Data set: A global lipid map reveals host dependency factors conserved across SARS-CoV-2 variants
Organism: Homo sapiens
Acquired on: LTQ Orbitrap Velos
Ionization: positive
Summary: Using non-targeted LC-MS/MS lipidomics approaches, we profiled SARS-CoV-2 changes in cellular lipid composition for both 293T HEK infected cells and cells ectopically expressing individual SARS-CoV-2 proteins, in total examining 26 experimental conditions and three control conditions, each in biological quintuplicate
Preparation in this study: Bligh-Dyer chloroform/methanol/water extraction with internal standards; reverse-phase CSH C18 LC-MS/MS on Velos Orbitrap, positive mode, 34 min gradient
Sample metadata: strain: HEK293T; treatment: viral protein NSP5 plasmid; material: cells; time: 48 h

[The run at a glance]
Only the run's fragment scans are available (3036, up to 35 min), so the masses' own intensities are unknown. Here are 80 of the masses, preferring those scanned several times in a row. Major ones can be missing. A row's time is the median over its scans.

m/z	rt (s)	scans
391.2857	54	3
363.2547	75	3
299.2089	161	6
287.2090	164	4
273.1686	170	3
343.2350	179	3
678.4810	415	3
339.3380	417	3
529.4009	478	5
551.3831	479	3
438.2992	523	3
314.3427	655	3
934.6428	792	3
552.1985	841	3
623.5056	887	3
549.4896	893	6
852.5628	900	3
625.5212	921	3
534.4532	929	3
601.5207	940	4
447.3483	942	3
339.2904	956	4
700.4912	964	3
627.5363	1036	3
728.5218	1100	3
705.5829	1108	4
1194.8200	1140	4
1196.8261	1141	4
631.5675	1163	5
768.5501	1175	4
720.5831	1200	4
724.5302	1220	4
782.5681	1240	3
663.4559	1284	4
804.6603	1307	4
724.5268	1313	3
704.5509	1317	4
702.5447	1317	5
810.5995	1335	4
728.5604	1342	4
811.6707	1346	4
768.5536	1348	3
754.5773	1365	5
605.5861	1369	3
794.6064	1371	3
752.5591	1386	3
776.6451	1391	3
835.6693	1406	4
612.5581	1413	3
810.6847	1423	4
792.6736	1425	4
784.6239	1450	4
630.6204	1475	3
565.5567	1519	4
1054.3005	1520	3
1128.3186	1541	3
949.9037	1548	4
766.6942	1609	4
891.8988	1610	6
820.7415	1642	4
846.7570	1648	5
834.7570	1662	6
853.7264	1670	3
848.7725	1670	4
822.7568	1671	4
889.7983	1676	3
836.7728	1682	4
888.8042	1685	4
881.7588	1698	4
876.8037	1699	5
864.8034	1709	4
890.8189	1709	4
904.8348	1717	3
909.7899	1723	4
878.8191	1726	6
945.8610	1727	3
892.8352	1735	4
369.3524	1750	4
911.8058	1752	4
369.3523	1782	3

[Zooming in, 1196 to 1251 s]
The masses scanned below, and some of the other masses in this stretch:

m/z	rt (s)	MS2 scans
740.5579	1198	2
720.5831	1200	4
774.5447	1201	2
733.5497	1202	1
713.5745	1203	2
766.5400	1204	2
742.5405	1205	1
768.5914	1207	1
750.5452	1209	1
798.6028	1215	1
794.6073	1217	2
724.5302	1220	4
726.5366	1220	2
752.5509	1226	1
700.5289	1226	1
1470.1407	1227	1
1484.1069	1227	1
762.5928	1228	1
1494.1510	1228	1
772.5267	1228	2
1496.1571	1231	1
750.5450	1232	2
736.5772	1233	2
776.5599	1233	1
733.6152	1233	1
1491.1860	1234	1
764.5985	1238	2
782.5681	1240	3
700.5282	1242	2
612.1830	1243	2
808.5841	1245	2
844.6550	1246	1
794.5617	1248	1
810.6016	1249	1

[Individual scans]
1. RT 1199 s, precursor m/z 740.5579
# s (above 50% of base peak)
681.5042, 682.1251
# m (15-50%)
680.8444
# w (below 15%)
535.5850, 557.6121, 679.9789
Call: Best ion formula, uncertain: C40H80NNaO7P+. This scan alone may not settle the call. Some main peaks are unassigned, so the spectrum may be mixed.

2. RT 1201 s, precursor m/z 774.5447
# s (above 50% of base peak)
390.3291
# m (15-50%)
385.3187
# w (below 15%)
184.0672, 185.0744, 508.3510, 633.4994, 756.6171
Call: Best ion formula, uncertain: C45H77NO7P+. Confidence 0.79. Likely class: Glycerophospholipids. This scan alone may not settle the call.

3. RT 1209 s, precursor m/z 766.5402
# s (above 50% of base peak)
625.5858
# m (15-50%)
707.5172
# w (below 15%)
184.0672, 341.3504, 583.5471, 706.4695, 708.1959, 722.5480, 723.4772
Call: Best ion formula, uncertain: C43H77NO8P+. Some main peaks are unassigned, so the spectrum may be mixed.

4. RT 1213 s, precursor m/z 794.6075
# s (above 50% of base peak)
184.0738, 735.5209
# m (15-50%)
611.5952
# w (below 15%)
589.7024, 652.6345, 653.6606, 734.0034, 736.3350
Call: [M+H]+ of PC O-38:5, C46H84NO7P (rule-based lipid annotation).
Peaks: 184.0738 = C5H15NO4P+

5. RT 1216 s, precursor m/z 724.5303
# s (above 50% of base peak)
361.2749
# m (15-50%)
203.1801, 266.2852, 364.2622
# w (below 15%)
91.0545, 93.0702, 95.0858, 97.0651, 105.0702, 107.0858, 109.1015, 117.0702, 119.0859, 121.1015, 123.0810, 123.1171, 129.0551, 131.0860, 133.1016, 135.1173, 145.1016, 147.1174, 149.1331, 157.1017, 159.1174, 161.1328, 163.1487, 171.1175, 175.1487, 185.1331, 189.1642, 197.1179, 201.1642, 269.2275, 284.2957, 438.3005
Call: The ion is C41H75NO7P+. Confidence 1.00.
Peaks: 364.2622 = C18H39NO4P+; 361.2749 = C23H37O3+; 269.2275 = C20H29+; 266.2852 = C18H36N+; 203.1801 = C15H23+; 171.1175 = C13H15+; 157.1017 = C12H13+; 147.1174 = C11H15+; 135.1173 = C10H15+; 133.1016 = C10H13+; 131.0860 = C10H11+; 129.0551 = C6H9O3+; 121.1015 = C9H13+; 119.0859 = C9H11+; 117.0702 = C9H9+; 109.1015 = C8H13+; 107.0858 = C8H11+; 105.0702 = C8H9+; 95.0858 = C7H11+; 93.0702 = C7H9+; 91.0545 = C7H7+

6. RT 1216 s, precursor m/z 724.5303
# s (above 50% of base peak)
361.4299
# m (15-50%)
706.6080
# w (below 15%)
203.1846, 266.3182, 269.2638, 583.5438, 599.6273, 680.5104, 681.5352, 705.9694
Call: The ion is C41H75NO7P+. This scan alone may not settle the call. Some main peaks are unassigned, so the spectrum may be mixed.

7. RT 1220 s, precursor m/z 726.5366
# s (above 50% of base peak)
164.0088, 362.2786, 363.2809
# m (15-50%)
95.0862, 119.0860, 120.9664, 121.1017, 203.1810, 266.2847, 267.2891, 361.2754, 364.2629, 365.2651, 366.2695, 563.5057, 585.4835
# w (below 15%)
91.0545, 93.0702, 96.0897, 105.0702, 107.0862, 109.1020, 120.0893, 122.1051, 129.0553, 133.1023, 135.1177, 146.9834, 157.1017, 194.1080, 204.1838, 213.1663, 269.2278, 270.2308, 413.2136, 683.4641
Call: Low-mass fragments fit 157.1017 C12H13+, 135.1177 C10H15+, 129.0553 C6H9O3+, 121.1017 C9H13+, 119.0860 C9H11+, 109.1020 C8H13+, 107.0862 C8H11+, 105.0702 C8H9+, 95.0862 C7H11+, 93.0702 C7H9+, 91.0545 C7H7+. Formula: undetermined. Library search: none.

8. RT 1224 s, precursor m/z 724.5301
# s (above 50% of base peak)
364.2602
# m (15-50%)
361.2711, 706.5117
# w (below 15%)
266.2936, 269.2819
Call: The ion is C41H75NO7P+. This scan alone may not settle the call.

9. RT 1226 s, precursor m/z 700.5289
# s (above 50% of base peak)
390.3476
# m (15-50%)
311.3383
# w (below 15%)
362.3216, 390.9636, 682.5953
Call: Best ion formula, uncertain: C39H75NO7P+. This scan alone may not settle the call.

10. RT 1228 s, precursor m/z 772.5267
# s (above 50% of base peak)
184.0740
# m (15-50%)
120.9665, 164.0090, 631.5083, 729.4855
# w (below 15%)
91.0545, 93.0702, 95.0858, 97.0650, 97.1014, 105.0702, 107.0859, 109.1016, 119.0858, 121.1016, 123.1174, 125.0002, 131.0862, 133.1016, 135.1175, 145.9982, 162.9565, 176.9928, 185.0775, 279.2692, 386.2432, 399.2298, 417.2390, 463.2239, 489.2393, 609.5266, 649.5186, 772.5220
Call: Best ion formula, uncertain: C43H76NNaO7P+. Confidence 0.76.
Peaks: 772.5220 = C43H76NNaO7P+ precursor; 729.4855 = C41H71NaO7P+; 609.5266 = C41H69O3+; 489.2393 = C25H39NaO6P+; 279.2692 = C19H35O+; 164.0090 = C2H8NNaO4P+; 145.9982 = C2H6NNaO3P+; 95.0858 = C7H11+

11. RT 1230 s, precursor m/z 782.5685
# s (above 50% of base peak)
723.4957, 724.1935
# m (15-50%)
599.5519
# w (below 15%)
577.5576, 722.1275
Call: Likely the lipid PC O-34:2;O (C42H82NO8P, [M+Na]+). Confidence 0.81.
Peaks: 723.4957 = C39H73NaO8P+

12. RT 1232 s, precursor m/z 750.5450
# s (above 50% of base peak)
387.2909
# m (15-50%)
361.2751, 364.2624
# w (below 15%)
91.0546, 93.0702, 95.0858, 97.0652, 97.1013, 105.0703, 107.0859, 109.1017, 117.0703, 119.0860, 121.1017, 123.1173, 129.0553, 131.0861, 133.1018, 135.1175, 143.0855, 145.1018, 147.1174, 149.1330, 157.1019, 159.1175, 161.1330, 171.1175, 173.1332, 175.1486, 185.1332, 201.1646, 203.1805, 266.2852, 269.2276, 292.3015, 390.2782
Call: The ion is C43H77NO7P+. Confidence 1.00.
Peaks: 390.2782 = C20H41NO4P+; 387.2909 = C25H39O3+; 364.2624 = C18H39NO4P+; 361.2751 = C23H37O3+; 292.3015 = C20H38N+; 266.2852 = C18H36N+; 203.1805 = C15H23+; 147.1174 = C11H15+; 135.1175 = C10H15+; 133.1018 = C10H13+; 131.0861 = C10H11+; 129.0553 = C6H9O3+; 121.1017 = C9H13+; 119.0860 = C9H11+; 109.1017 = C8H13+; 107.0859 = C8H11+; 105.0703 = C8H9+; 95.0858 = C7H11+; 93.0702 = C7H9+; 91.0546 = C7H7+

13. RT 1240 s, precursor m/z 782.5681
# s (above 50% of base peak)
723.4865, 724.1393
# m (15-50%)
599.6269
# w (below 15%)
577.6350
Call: Best ion formula, uncertain: C42H82NNaO8P+.

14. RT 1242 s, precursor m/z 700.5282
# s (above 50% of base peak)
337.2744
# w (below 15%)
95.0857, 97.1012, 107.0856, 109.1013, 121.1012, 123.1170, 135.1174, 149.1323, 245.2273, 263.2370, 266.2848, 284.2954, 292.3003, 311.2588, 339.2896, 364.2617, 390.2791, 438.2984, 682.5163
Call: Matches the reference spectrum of PE O-34:3: C39H74NO7P, ion [M+H]+.
Peaks: 438.2984 = C21H45NO6P+; 364.2617 = C18H39NO4P+; 339.2896 = C21H39O3+; 337.2744 = C21H37O3+; 311.2588 = C19H35O3+; 284.2954 = C18H38NO+; 266.2848 = C18H36N+; 263.2370 = C18H31O+; 245.2273 = C18H29+; 149.1323 = C11H17+; 135.1174 = C10H15+; 123.1170 = C9H15+; 121.1012 = C9H13+; 109.1013 = C8H13+; 107.0856 = C8H11+; 97.1012 = C7H13+; 95.0857 = C7H11+

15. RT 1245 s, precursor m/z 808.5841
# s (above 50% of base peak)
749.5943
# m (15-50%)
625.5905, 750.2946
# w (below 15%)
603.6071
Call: The ion is C44H84NNaO8P+. This scan alone may not settle the call.

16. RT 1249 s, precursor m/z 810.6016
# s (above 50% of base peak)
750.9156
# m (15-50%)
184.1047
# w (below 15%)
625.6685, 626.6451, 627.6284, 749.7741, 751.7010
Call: The ion is C46H85NO8P+. This scan alone may not settle the call. Some main peaks are unassigned, so the spectrum may be mixed.

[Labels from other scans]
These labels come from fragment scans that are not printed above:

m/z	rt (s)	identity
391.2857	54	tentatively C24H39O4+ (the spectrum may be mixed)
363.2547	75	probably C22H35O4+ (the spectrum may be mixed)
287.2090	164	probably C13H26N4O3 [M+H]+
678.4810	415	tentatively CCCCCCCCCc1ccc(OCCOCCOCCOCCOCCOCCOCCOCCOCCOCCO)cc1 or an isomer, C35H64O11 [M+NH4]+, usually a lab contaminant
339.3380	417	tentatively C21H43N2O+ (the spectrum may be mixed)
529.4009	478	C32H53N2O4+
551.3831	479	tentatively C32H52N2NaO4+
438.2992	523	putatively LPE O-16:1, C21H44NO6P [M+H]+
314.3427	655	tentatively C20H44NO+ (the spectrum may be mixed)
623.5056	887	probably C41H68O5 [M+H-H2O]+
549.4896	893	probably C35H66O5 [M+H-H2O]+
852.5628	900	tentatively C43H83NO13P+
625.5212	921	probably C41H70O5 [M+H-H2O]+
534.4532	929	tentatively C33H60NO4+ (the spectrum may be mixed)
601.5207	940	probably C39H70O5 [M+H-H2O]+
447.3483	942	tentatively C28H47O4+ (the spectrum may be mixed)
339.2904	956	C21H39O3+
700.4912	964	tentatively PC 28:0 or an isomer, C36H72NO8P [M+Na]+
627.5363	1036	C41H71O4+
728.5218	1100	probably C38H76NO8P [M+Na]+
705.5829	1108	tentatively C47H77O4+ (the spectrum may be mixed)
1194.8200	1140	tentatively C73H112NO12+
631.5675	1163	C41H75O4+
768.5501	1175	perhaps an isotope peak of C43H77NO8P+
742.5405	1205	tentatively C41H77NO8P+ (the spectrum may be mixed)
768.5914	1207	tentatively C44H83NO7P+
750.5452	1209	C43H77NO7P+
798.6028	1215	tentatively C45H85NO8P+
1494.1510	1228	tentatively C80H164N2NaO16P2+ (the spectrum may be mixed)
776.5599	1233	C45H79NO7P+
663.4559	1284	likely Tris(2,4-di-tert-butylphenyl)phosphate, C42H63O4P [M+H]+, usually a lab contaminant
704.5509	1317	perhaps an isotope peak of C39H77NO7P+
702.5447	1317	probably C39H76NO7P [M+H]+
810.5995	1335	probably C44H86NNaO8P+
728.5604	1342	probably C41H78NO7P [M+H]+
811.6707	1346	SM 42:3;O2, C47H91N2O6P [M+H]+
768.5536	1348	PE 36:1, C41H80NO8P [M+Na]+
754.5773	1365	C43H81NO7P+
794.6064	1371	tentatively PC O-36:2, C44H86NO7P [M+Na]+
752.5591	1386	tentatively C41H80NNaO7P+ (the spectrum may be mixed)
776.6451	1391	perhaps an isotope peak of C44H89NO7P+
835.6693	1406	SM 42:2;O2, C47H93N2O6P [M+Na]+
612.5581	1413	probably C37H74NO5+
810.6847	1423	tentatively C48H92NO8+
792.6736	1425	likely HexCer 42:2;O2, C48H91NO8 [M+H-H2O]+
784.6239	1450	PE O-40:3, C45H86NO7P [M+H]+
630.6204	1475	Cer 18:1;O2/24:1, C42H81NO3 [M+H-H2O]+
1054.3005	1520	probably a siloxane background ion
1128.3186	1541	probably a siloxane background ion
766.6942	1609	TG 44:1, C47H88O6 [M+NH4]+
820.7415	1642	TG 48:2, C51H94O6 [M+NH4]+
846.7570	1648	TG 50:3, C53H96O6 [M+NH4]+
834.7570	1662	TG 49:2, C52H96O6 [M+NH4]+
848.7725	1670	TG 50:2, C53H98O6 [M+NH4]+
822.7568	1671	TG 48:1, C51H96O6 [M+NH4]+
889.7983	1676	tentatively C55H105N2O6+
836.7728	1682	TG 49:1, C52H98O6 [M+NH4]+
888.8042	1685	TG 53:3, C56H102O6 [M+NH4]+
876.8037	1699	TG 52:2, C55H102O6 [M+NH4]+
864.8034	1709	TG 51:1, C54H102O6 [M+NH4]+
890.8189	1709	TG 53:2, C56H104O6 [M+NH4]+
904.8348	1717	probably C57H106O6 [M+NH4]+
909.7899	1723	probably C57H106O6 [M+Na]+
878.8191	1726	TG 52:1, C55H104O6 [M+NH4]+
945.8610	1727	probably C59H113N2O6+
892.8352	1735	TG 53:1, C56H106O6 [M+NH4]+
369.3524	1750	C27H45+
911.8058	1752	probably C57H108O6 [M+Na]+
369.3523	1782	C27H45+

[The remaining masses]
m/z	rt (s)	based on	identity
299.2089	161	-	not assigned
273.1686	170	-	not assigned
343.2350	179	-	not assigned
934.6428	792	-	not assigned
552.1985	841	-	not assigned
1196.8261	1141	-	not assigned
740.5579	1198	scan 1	tentatively C40H80NNaO7P+ (the spectrum may be mixed)
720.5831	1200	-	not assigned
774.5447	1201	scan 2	tentatively C45H77NO7P+
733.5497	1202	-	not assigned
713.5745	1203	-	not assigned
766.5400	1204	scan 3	tentatively C43H77NO8P+ (the spectrum may be mixed)
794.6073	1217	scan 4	PC O-38:5, C46H84NO7P [M+H]+
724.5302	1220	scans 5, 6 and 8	C41H75NO7P+
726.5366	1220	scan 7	not assigned
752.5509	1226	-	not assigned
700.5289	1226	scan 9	tentatively C39H75NO7P+
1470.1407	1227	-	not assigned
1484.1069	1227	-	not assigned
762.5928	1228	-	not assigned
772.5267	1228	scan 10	tentatively C43H76NNaO7P+
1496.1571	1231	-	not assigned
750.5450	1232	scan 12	C43H77NO7P+
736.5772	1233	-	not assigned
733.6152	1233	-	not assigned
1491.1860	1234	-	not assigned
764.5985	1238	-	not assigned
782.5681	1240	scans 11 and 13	likely PC O-34:2;O, C42H82NO8P [M+Na]+
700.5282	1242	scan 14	putatively PE O-34:3, C39H74NO7P [M+H]+
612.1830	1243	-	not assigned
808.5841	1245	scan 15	probably C44H84NNaO8P+
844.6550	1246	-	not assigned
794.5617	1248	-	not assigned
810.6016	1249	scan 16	probably C46H85NO8P+ (the spectrum may be mixed)
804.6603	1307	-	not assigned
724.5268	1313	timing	probably [M+Na]+ of the molecule that gives 702.5447 (C39H76NO7P)
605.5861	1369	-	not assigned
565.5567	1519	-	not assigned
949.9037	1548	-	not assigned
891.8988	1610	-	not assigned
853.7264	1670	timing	probably [M+Na]+ of the molecule that gives 848.7725 (TG 50:2)
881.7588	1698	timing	probably [M+Na]+ of the molecule that gives 876.8037 (TG 52:2)

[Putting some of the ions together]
- At 1317 s, 2 masses probably come from one molecule, C39H76NO7P: 702.5447 [M+H]+ and 724.5268 [M+Na]+.
- At 1670 s, 2 masses probably come from one molecule, TG 50:2 (C53H98O6): 848.7725 [M+NH4]+ and 853.7264 [M+Na]+.
- At 1699 s, 2 masses probably come from one molecule, TG 52:2 (C55H102O6): 876.8037 [M+NH4]+ and 881.7588 [M+Na]+.